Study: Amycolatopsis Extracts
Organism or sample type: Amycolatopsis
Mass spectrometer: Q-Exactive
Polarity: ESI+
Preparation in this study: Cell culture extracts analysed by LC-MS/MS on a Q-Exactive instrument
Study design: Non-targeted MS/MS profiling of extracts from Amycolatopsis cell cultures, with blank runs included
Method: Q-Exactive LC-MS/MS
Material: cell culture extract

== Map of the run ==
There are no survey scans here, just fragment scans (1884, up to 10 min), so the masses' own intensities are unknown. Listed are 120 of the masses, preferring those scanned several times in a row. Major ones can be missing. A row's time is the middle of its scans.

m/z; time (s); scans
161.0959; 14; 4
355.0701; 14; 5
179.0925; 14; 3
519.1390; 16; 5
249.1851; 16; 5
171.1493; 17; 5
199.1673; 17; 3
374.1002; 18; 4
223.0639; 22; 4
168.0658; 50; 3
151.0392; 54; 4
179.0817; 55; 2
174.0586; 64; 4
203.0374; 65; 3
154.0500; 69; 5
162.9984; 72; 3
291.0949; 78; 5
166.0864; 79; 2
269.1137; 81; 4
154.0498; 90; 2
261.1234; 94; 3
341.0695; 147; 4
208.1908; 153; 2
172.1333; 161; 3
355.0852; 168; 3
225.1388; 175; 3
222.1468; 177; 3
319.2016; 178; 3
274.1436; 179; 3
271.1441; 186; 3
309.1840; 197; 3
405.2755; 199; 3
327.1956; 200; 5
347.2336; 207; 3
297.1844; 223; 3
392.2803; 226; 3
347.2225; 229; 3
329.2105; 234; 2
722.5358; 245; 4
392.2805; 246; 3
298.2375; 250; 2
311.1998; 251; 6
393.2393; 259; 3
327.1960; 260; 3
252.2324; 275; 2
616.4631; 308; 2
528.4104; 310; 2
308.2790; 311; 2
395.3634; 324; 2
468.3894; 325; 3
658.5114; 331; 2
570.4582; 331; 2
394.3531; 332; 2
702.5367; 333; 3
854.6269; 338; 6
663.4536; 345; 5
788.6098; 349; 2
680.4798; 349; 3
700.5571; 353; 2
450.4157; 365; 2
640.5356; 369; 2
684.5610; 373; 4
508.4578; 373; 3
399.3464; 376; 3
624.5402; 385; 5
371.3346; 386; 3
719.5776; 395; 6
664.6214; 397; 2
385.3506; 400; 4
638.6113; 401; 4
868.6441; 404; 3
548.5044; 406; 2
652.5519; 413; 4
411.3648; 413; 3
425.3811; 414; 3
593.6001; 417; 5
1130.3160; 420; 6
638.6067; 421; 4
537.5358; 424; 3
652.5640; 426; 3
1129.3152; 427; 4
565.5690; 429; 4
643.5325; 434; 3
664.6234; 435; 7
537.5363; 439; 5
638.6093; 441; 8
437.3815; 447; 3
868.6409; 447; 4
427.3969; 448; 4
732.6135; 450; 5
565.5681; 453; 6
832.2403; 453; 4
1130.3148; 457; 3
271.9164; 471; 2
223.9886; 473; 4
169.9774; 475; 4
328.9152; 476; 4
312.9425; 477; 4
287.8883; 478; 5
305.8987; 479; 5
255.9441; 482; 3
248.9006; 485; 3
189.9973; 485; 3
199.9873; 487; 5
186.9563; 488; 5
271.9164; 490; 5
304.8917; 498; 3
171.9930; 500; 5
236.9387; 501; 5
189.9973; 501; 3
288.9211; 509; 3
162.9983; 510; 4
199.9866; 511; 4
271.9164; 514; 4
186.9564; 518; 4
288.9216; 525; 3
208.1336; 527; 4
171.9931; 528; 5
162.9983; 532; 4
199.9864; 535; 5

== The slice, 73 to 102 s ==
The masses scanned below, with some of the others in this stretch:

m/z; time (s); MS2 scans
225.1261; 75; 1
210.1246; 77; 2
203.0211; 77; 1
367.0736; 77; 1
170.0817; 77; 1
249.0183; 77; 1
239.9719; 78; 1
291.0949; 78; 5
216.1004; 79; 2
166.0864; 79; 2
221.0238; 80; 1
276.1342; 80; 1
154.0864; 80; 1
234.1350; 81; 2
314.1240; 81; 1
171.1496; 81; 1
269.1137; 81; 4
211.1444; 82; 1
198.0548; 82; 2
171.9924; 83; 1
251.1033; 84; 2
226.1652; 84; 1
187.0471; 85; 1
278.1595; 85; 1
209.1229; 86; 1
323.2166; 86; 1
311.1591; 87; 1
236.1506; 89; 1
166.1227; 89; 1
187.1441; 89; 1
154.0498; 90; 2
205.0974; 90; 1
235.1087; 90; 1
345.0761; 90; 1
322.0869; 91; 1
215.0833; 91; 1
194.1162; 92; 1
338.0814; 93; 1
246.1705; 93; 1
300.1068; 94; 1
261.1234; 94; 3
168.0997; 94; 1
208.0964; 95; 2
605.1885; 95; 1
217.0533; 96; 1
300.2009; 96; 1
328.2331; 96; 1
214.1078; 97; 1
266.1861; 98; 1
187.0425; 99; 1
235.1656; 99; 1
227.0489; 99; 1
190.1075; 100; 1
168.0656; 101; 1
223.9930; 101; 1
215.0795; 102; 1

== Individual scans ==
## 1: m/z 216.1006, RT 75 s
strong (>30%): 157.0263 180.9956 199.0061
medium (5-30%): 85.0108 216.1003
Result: Composition C11H15NNaO2+; not identified further. Another ion of the same compound would help confirm this. Estimated probability 0.93.
Peaks:
216.1003 = C11H15NNaO2+ (precursor)
157.0263 = C8H6NaO2+ (C3H9N lost)

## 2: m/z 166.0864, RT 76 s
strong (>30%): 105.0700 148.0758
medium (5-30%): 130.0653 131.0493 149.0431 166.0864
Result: C9H12NO2+; most likely C9H11NO2 as [M+H]+. No structure assigned. Estimated probability 0.98.
Peaks:
166.0864 = C9H12NO2+ (precursor)
148.0758 = C9H10NO+ (H2O lost)
131.0493 = C9H7O+ (H2O + NH3 lost)
130.0653 = C9H8N+ (2 H2O lost)
105.0700 = C8H9+ (CH3NO2 lost)

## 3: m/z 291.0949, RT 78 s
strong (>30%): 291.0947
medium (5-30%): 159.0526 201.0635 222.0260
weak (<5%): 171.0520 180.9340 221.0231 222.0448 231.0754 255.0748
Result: C12H16N2NaO5+; most likely C12H16N2O5 as [M+Na]+. No structure assigned. Estimated probability 0.93.
Peaks:
291.0947 = C12H16N2NaO5+ (precursor)
231.0754 = C10H12N2NaO3+ (C2H4O2 lost)
222.0260 = C7H7N2NaO5+•
201.0635 = C9H10N2NaO2+ (C3H6O3 lost)
171.0520 = C8H8N2NaO+
159.0526 = C7H8N2NaO+

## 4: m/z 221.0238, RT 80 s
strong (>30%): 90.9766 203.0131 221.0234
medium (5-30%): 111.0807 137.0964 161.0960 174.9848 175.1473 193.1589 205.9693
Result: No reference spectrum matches. Formula: undetermined. Neutral losses: H2O to 203.0131.

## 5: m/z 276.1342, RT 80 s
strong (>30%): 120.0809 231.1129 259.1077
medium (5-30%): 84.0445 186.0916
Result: Composition C14H18N3O3+; not identified further. Estimated probability 1.00. Likely class: Carboxylic acids and derivatives.
Peaks:
259.1077 = C14H15N2O3+ (NH3 lost)
231.1129 = C13H15N2O2+ (CH3NO lost)
186.0916 = C12H12NO+ (C2H6N2O2 lost)
120.0809 = C8H10N+
84.0445 = C4H6NO+

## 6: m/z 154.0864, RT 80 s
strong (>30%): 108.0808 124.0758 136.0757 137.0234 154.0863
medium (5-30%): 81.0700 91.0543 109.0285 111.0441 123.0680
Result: Composition C8H12NO2+; not identified further. Estimated probability 0.99.
Peaks:
154.0863 = C8H12NO2+ (precursor)
136.0757 = C8H10NO+ (H2O lost)
124.0758 = C7H10NO+ (CH2O lost)
111.0441 = C6H7O2+ (C2H5N lost)
109.0285 = C6H5O2+ (C2H7N lost)
108.0808 = C7H10N+ (CH2O2 lost)
91.0543 = C7H7+ (CH5NO2 lost)
81.0700 = C6H9+ (C2H3NO2 lost)

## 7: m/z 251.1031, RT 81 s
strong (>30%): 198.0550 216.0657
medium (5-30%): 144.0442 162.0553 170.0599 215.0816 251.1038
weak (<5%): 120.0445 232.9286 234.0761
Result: Composition C12H15N2O4+; not identified further. Estimated probability 0.99.
Peaks:
251.1038 = C12H15N2O4+ (precursor)
234.0761 = C12H12NO4+ (NH3 lost)
216.0657 = C12H10NO3+ (H2O + NH3 lost)
215.0816 = C12H11N2O2+ (2 H2O lost)
198.0550 = C12H8NO2+ (2 H2O + NH3 lost)
170.0599 = C11H8NO+
162.0553 = C9H8NO2+ (C3H7NO2 lost)
144.0442 = C9H6NO+
120.0445 = C7H6NO+

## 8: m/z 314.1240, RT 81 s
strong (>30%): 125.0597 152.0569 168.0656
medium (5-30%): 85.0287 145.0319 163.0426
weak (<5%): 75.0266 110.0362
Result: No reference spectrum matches. Formula: undetermined. Neutral losses: C6H10O4 to 168.0656. Small ions: 85.0287 C4H5O2+.

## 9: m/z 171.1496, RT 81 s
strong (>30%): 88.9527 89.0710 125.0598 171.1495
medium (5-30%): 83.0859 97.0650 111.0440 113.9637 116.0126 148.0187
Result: C9H19N2O+; most likely C9H18N2O as [M+H]+. No structure assigned. Some main peaks are unassigned, so the spectrum may be mixed.

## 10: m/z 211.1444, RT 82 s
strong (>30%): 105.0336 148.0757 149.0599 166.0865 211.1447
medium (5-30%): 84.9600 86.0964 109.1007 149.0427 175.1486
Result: C11H19N2O2+; most likely C11H18N2O2 as [M+H]+. No structure assigned. Estimated probability 0.76.
Chance of each structure for C11H15NO2 [M+NH4]+:
ethyl 2-cyano-2-cyclohexylideneacetate, CCOC(=O)C(C#N)=C1CCCCC1: 0.14
something else: 0.86
Peaks:
211.1447 = C11H19N2O2+ (precursor)
166.0865 = C9H12NO2+ (C2H7N lost)
148.0757 = C9H10NO+
109.1007 = C8H13+
105.0336 = C7H5O+
86.0964 = C5H12N+

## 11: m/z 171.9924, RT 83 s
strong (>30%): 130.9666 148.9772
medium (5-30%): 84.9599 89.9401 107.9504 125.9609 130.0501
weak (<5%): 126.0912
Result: Likely inorganic or metal-containing ion. Estimated probability 0.80.

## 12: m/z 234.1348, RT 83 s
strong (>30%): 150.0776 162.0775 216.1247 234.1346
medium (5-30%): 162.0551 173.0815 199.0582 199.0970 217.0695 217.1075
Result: C11H16N5O+; most likely C11H15N5O as [M+H]+. No structure assigned. Estimated probability 0.93. Likely class: Imidazopyrimidines.
Peaks:
234.1346 = C11H16N5O+ (precursor)
217.1075 = C11H13N4O+ (NH3 lost)
216.1247 = C11H14N5+ (H2O lost)
199.0970 = C11H11N4+ (H2O + NH3 lost)
173.0815 = C9H9N4+ (C2H7NO lost)
162.0775 = C7H8N5+ (C4H8O lost)
150.0776 = C6H8N5+ (C5H8O lost)

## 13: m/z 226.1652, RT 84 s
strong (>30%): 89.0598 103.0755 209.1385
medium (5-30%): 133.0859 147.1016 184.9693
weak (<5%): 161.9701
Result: Likely COCCOCCOCCOCCO (C9H20O5, [M+NH4]+). Estimated probability 0.80.
Chance of each structure for C9H20O5 [M+NH4]+:
COCCOCCOCCOCCO: 0.80
something else: 0.20
Peaks:
209.1385 = C9H21O5+ (NH3 lost)
147.1016 = C7H15O3+ from *CCOCCOCCOC
133.0859 = C6H13O3+
103.0755 = C5H11O2+ from *CCOCCOC
89.0598 = C4H9O2+

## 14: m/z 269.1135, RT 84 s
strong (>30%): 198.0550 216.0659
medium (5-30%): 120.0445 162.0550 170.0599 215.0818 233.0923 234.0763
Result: Comes out with scan 3, and the two masses fit one molecule, C12H16N2O5, as [M+Na]+ there and [M+H]+ here. That would make the ion C12H17N2O5+.
Chance of each structure for C12H16N2O5 [M+H]+:
NC(=O)c1ccccc1NC1OCC(O)C(O)C1O (in silico): 0.10
something else: 0.90
Peaks:
234.0763 = C12H12NO4+ (H2O + NH3 lost)
233.0923 = C12H13N2O3+ (2 H2O lost)
216.0659 = C12H10NO3+ (2 H2O + NH3 lost)
215.0818 = C12H11N2O2+ (3 H2O lost)
198.0550 = C12H8NO2+
170.0599 = C11H8NO+
162.0550 = C9H8NO2+
120.0445 = C7H6NO+

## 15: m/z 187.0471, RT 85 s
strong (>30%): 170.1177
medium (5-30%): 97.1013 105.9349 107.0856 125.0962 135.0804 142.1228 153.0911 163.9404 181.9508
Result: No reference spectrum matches. Formula: undetermined.

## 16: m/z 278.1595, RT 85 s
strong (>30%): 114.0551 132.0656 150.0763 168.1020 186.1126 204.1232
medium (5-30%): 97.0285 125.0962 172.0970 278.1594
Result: Tentative composition C12H24NO6+. Estimated probability 0.65.
Peaks:
278.1594 = C12H24NO6+ (precursor)
204.1232 = C9H18NO4+ (C3H6O2 lost)
186.1126 = C9H16NO3+ (C3H8O3 lost)
172.0970 = C8H14NO3+
168.1020 = C9H14NO2+
150.0763 = C5H12NO4+
132.0656 = C5H10NO3+
125.0962 = C8H13O+
114.0551 = C5H8NO2+
97.0285 = C5H5O2+

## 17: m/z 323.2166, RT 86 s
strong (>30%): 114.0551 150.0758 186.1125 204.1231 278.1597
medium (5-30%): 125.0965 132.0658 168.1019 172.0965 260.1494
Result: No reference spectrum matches. Formula: undetermined. Neutral losses: C2H7N to 278.1597. Small ions: 132.0658 C5H10NO3+, 114.0551 C5H8NO2+.

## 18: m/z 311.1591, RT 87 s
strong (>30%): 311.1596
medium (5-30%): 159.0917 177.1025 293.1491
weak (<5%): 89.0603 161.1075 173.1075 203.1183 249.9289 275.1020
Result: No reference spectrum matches. Candidate ion formulas, none certain: C15H23N2O5+, score 0.88. Top candidate: [M+H]+ of C15H22N2O5. If C15H23N2O5+: fragment formulas: 293.1491 C15H21N2O4+, 203.1183 C12H15N2O+, 177.1025 C10H13N2O+, 173.1075 C11H13N2+, 161.1075 C10H13N2+, 159.0917 C10H11N2+, 89.0603 C4H9O2+. Neutral losses: H2O to 293.1491.

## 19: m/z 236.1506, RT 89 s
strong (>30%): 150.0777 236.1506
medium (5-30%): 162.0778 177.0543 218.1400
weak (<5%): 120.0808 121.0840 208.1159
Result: C11H18N5O+; most likely C11H17N5O as [M+H]+. No structure assigned. Estimated probability 0.97.
Chance of each structure for C11H17N5O [M+H]+:
5-[(9-methylpurin-6-yl)amino]pentan-1-ol, Cn1cnc2c(NCCCCCO)ncnc21: 0.08
CC(CO)CCN(C)c1nc[nH]c2ncnc1-2 (in silico): 0.03
something else: 0.89
Peaks:
236.1506 = C11H18N5O+ (precursor)
218.1400 = C11H16N5+ (H2O lost)
162.0778 = C7H8N5+ (C4H10O lost)
150.0777 = C6H8N5+ (C5H10O lost)
120.0808 = C8H10N+

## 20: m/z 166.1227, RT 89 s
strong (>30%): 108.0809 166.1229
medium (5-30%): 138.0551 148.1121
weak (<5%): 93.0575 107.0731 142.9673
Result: Composition C10H16NO+; not identified further. Estimated probability 1.00.
Peaks:
166.1229 = C10H16NO+ (precursor)
148.1121 = C10H14N+ (H2O lost)
108.0809 = C7H10N+ (C3H6O lost)

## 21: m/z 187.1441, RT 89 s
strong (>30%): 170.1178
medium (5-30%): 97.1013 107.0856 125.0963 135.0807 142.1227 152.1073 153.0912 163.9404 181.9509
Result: Composition C9H19N2O2+; not identified further. Estimated probability 1.00.
Chance of each structure for C9H18N2O2 [M+H]+:
nonanediamide, NC(=O)CCCCCCCC(N)=O: 0.37
something else: 0.63
Peaks:
170.1178 = C9H16NO2+ (NH3 lost)
152.1073 = C9H14NO+ (H2O + NH3 lost)
142.1227 = C8H16NO+ (CH3NO lost)
125.0963 = C8H13O+ (CH6N2O lost)
107.0856 = C8H11+
97.1013 = C7H13+ (C2H6N2O2 lost)

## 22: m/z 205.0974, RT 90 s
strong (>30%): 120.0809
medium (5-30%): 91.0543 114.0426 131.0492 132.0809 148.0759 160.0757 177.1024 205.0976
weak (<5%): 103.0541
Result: Tentatively O=C1CNC(=O)C(Cc2ccccc2)N1 or a related isomer (C11H12N2O2, [M+H]+). Estimated probability 0.58. Likely class: Carboxylic acids and derivatives.
Peaks:
205.0976 = C11H13N2O2+ (precursor)
177.1024 = C10H13N2O+ (CO lost)
160.0757 = C10H10NO+ (CH3NO lost)
148.0759 = C9H10NO+ (C2H3NO lost)
132.0809 = C9H10N+ (C2H3NO2 lost)
131.0492 = C9H7O+ (C2H6N2O lost)
120.0809 = C8H10N+ (C3H3NO2 lost)
91.0543 = C7H7+

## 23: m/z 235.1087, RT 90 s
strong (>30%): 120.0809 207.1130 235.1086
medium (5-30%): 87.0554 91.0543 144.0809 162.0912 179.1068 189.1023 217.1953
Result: Tentatively CYCLO(-PHE-SER), O=C1NC(Cc2ccccc2)C(=O)NC1CO or a related isomer (C12H14N2O3, [M+H]+). Estimated probability 0.60. Likely class: Carboxylic acids and derivatives.
Peaks:
235.1086 = C12H15N2O3+ (precursor)
207.1130 = C11H15N2O2+ (CO lost)
189.1023 = C11H13N2O+ (CH2O2 lost)
179.1068 = C11H15O2+ (CN2O lost)
162.0912 = C10H12NO+ (C2H3NO2 lost)
144.0809 = C10H10N+ (C2H5NO3 lost)
120.0809 = C8H10N+
91.0543 = C7H7+
87.0554 = C3H7N2O+

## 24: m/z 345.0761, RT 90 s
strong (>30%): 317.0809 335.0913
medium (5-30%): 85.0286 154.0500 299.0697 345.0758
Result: Tentative composition C21H13O5+. Estimated probability 0.72.
Peaks:
345.0758 = C21H13O5+ (precursor)
317.0809 = C20H13O4+ (CO lost)
299.0697 = C20H11O3+ (CH2O2 lost)

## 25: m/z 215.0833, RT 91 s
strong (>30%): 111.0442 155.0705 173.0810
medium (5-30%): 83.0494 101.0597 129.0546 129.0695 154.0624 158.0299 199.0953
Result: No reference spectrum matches. Formula: undetermined.

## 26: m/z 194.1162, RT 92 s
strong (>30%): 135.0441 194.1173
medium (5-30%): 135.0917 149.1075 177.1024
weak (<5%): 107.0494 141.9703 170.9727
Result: Composition C11H16NO2+; not identified further. A better scan would help confirm this. Estimated probability 0.96.
Peaks:
194.1173 = C11H16NO2+ (precursor)
135.0441 = C8H7O2+ (C3H9N lost)
107.0494 = C7H7O+ (C4H9NO lost)

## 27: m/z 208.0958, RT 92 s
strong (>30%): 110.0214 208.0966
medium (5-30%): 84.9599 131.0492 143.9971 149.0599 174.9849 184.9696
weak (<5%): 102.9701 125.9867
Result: Tentative composition C11H14NO3+.

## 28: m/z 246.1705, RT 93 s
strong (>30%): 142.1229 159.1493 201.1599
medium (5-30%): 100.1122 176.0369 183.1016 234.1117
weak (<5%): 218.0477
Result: Composition C12H24NO4+; not identified further. A better scan would help confirm this. Some main peaks are unassigned, so the spectrum may be mixed.

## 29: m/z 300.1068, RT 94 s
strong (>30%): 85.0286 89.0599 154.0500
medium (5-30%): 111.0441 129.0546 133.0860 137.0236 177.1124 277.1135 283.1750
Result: C13H18NO7+; most likely C13H17NO7 as [M+H]+. No structure assigned. Estimated probability 0.96. Likely class: Organooxygen compounds.
Peaks:
154.0500 = C7H8NO3+
137.0236 = C7H5O3+
133.0860 = C6H13O3+
129.0546 = C6H9O3+
111.0441 = C6H7O2+
89.0599 = C4H9O2+
85.0286 = C4H5O2+

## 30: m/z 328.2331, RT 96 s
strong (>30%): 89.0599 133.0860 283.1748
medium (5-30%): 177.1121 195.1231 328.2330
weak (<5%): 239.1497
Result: Tentatively CCOCCOCCOCCOCCOCCOCCO (C14H30O7, [M+NH4]+). Estimated probability 0.63. Likely class: Organooxygen compounds.
Chance of each structure for C14H30O7 [M+NH4]+:
CCOCCOCCOCCOCCOCCOCCO: 0.63
something else: 0.37
Peaks:
328.2330 = C14H34NO7+ (precursor)
283.1748 = C12H27O7+ (C2H7N lost)
239.1497 = C10H23O6+ (C4H11NO lost)
195.1231 = C8H19O5+
177.1121 = C8H17O4+
133.0860 = C6H13O3+
89.0599 = C4H9O2+

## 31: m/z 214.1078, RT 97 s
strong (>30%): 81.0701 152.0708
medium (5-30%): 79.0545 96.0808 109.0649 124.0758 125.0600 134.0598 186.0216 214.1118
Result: C10H16NO4+; most likely C10H15NO4 as [M+H]+. No structure assigned. Estimated probability 0.84.
Peaks:
152.0708 = C8H10NO2+ (C2H6O2 lost)
134.0598 = C8H8NO+
125.0600 = C7H9O2+ (C3H7NO2 lost)
124.0758 = C7H10NO+ (C3H6O3 lost)
109.0649 = C7H9O+
96.0808 = C6H10N+
81.0701 = C6H9+
79.0545 = C6H7+

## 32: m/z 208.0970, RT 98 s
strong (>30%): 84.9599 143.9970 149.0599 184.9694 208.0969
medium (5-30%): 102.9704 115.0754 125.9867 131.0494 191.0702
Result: Tentative composition C11H14NO3+. Another ion of the same compound would help confirm this.

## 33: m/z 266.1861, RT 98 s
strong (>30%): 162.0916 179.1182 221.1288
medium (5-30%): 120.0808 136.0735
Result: Composition C14H24N3O2+; not identified further. Another ion of the same compound would help confirm this. Estimated probability 0.93.
Peaks:
221.1288 = C12H17N2O2+ (C2H7N lost)
179.1182 = C10H15N2O+ (C4H9NO lost)
162.0916 = C10H12NO+
120.0808 = C8H10N+

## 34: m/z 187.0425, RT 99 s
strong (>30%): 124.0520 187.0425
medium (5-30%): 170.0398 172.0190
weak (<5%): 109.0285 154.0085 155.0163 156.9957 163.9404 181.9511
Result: C8H11O3S+; most likely C8H10O3S as [M+H]+. No structure assigned. Estimated probability 0.98. Likely class: Phenols.
Peaks:
187.0425 = C8H11O3S+ (precursor)
172.0190 = C7H8O3S+•
170.0398 = C8H10O2S+•
156.9957 = C6H5O3S+ (C2H6 lost)
155.0163 = C7H7O2S+ (CH4O lost)
124.0520 = C7H8O2+•
109.0285 = C6H5O2+ (C2H6OS lost)

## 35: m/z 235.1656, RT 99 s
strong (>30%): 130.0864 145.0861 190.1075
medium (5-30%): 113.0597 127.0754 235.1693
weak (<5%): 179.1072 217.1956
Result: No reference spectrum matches. Candidate ion formulas, none certain: C10H23N2O4+, score 0.59. If C10H23N2O4+: assigned product ions: 190.1075 C8H16NO4+, 145.0861 C7H13O3+, 130.0864 C6H12NO2+, 127.0754 C7H11O2+, 113.0597 C6H9O2+. Neutral losses: C2H7N to 190.1075.

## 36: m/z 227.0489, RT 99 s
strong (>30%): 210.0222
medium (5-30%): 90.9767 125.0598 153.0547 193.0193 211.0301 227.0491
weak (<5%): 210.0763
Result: C9H11N2O3S+; most likely C9H10N2O3S as [M+H]+. No structure assigned. Estimated probability 0.73.
Peaks:
227.0491 = C9H11N2O3S+ (precursor)
211.0301 = C9H9NO3S+•
210.0222 = C9H8NO3S+ (NH3 lost)
193.0193 = C9H7NO2S+•
153.0547 = C8H9O3+ (CH2N2S lost)
125.0598 = C7H9O2+

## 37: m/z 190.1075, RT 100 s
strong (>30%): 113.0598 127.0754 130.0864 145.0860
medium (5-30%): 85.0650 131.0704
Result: Composition C8H16NO4+; not identified further. Estimated probability 1.00.
Peaks:
145.0860 = C7H13O3+ (CH3NO lost)
131.0704 = C6H11O3+ (C2H5NO lost)
130.0864 = C6H12NO2+ (C2H4O2 lost)
127.0754 = C7H11O2+ (CH5NO2 lost)
113.0598 = C6H9O2+ (C2H7NO2 lost)
85.0650 = C5H9O+

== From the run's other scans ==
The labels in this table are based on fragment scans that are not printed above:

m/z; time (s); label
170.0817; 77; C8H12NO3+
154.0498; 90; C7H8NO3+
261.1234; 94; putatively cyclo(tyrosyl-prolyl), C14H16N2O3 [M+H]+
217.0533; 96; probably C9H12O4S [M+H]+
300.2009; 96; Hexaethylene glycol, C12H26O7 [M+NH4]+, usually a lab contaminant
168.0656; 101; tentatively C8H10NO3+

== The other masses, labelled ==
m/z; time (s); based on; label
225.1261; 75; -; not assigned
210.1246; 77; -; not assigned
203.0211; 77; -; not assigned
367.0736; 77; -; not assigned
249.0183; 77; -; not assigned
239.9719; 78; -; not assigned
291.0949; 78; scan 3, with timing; probably [M+Na]+ of the molecule that gives 269.1137 (C12H16N2O5)
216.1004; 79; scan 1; probably C11H15NNaO2+
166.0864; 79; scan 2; probably C9H11NO2 [M+H]+
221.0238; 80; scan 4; not assigned
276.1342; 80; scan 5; C14H18N3O3+
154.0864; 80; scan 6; C8H12NO2+
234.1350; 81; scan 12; probably C11H15N5O [M+H]+
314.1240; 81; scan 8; not assigned
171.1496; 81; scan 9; probably C9H18N2O [M+H]+ (the spectrum may be mixed)
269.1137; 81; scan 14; probably C12H16N2O5 [M+H]+
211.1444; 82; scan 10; probably C11H18N2O2 [M+H]+
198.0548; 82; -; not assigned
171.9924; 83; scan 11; probably an inorganic or metal-containing ion
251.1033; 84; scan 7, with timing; probably [M+H-H2O]+ of the molecule that gives 269.1137 (C12H16N2O5)
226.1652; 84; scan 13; likely COCCOCCOCCOCCO, C9H20O5 [M+NH4]+, usually a lab contaminant
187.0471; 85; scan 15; not assigned
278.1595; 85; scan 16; tentatively C12H24NO6+
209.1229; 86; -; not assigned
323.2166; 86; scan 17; not assigned
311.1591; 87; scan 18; not assigned
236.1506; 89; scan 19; probably C11H17N5O [M+H]+
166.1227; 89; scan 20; C10H16NO+
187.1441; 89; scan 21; C9H19N2O2+
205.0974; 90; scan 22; tentatively O=C1CNC(=O)C(Cc2ccccc2)N1 or an isomer, C11H12N2O2 [M+H]+
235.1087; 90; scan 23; tentatively CYCLO(-PHE-SER) or an isomer, C12H14N2O3 [M+H]+
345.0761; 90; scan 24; tentatively C21H13O5+
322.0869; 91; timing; probably [M+Na]+ of the molecule that gives 300.1068 (C13H17NO7)
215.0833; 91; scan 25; not assigned
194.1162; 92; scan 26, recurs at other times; probably C11H16NO2+ (perhaps background, or a peak's tail)
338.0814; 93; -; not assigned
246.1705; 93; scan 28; probably C12H24NO4+ (the spectrum may be mixed)
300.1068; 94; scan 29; probably C13H17NO7 [M+H]+
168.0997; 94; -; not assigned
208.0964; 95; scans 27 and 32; tentatively C11H14NO3+
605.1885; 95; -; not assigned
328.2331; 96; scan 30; tentatively CCOCCOCCOCCOCCOCCOCCO, C14H30O7 [M+NH4]+, usually a lab contaminant
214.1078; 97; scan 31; probably C10H15NO4 [M+H]+
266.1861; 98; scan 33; probably C14H24N3O2+
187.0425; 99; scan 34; probably C8H10O3S [M+H]+
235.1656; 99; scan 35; not assigned
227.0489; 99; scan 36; probably C9H10N2O3S [M+H]+
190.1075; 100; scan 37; C8H16NO4+
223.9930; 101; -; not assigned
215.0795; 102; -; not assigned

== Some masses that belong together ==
- At 81 s, 3 masses probably come from one molecule, C12H16N2O5: 269.1137 [M+H]+, 291.0949 [M+Na]+ and 251.1033 [M+H-H2O]+.
- At 94 s, 2 masses probably come from one molecule, C13H17NO7: 300.1068 [M+H]+ and 322.0869 [M+Na]+.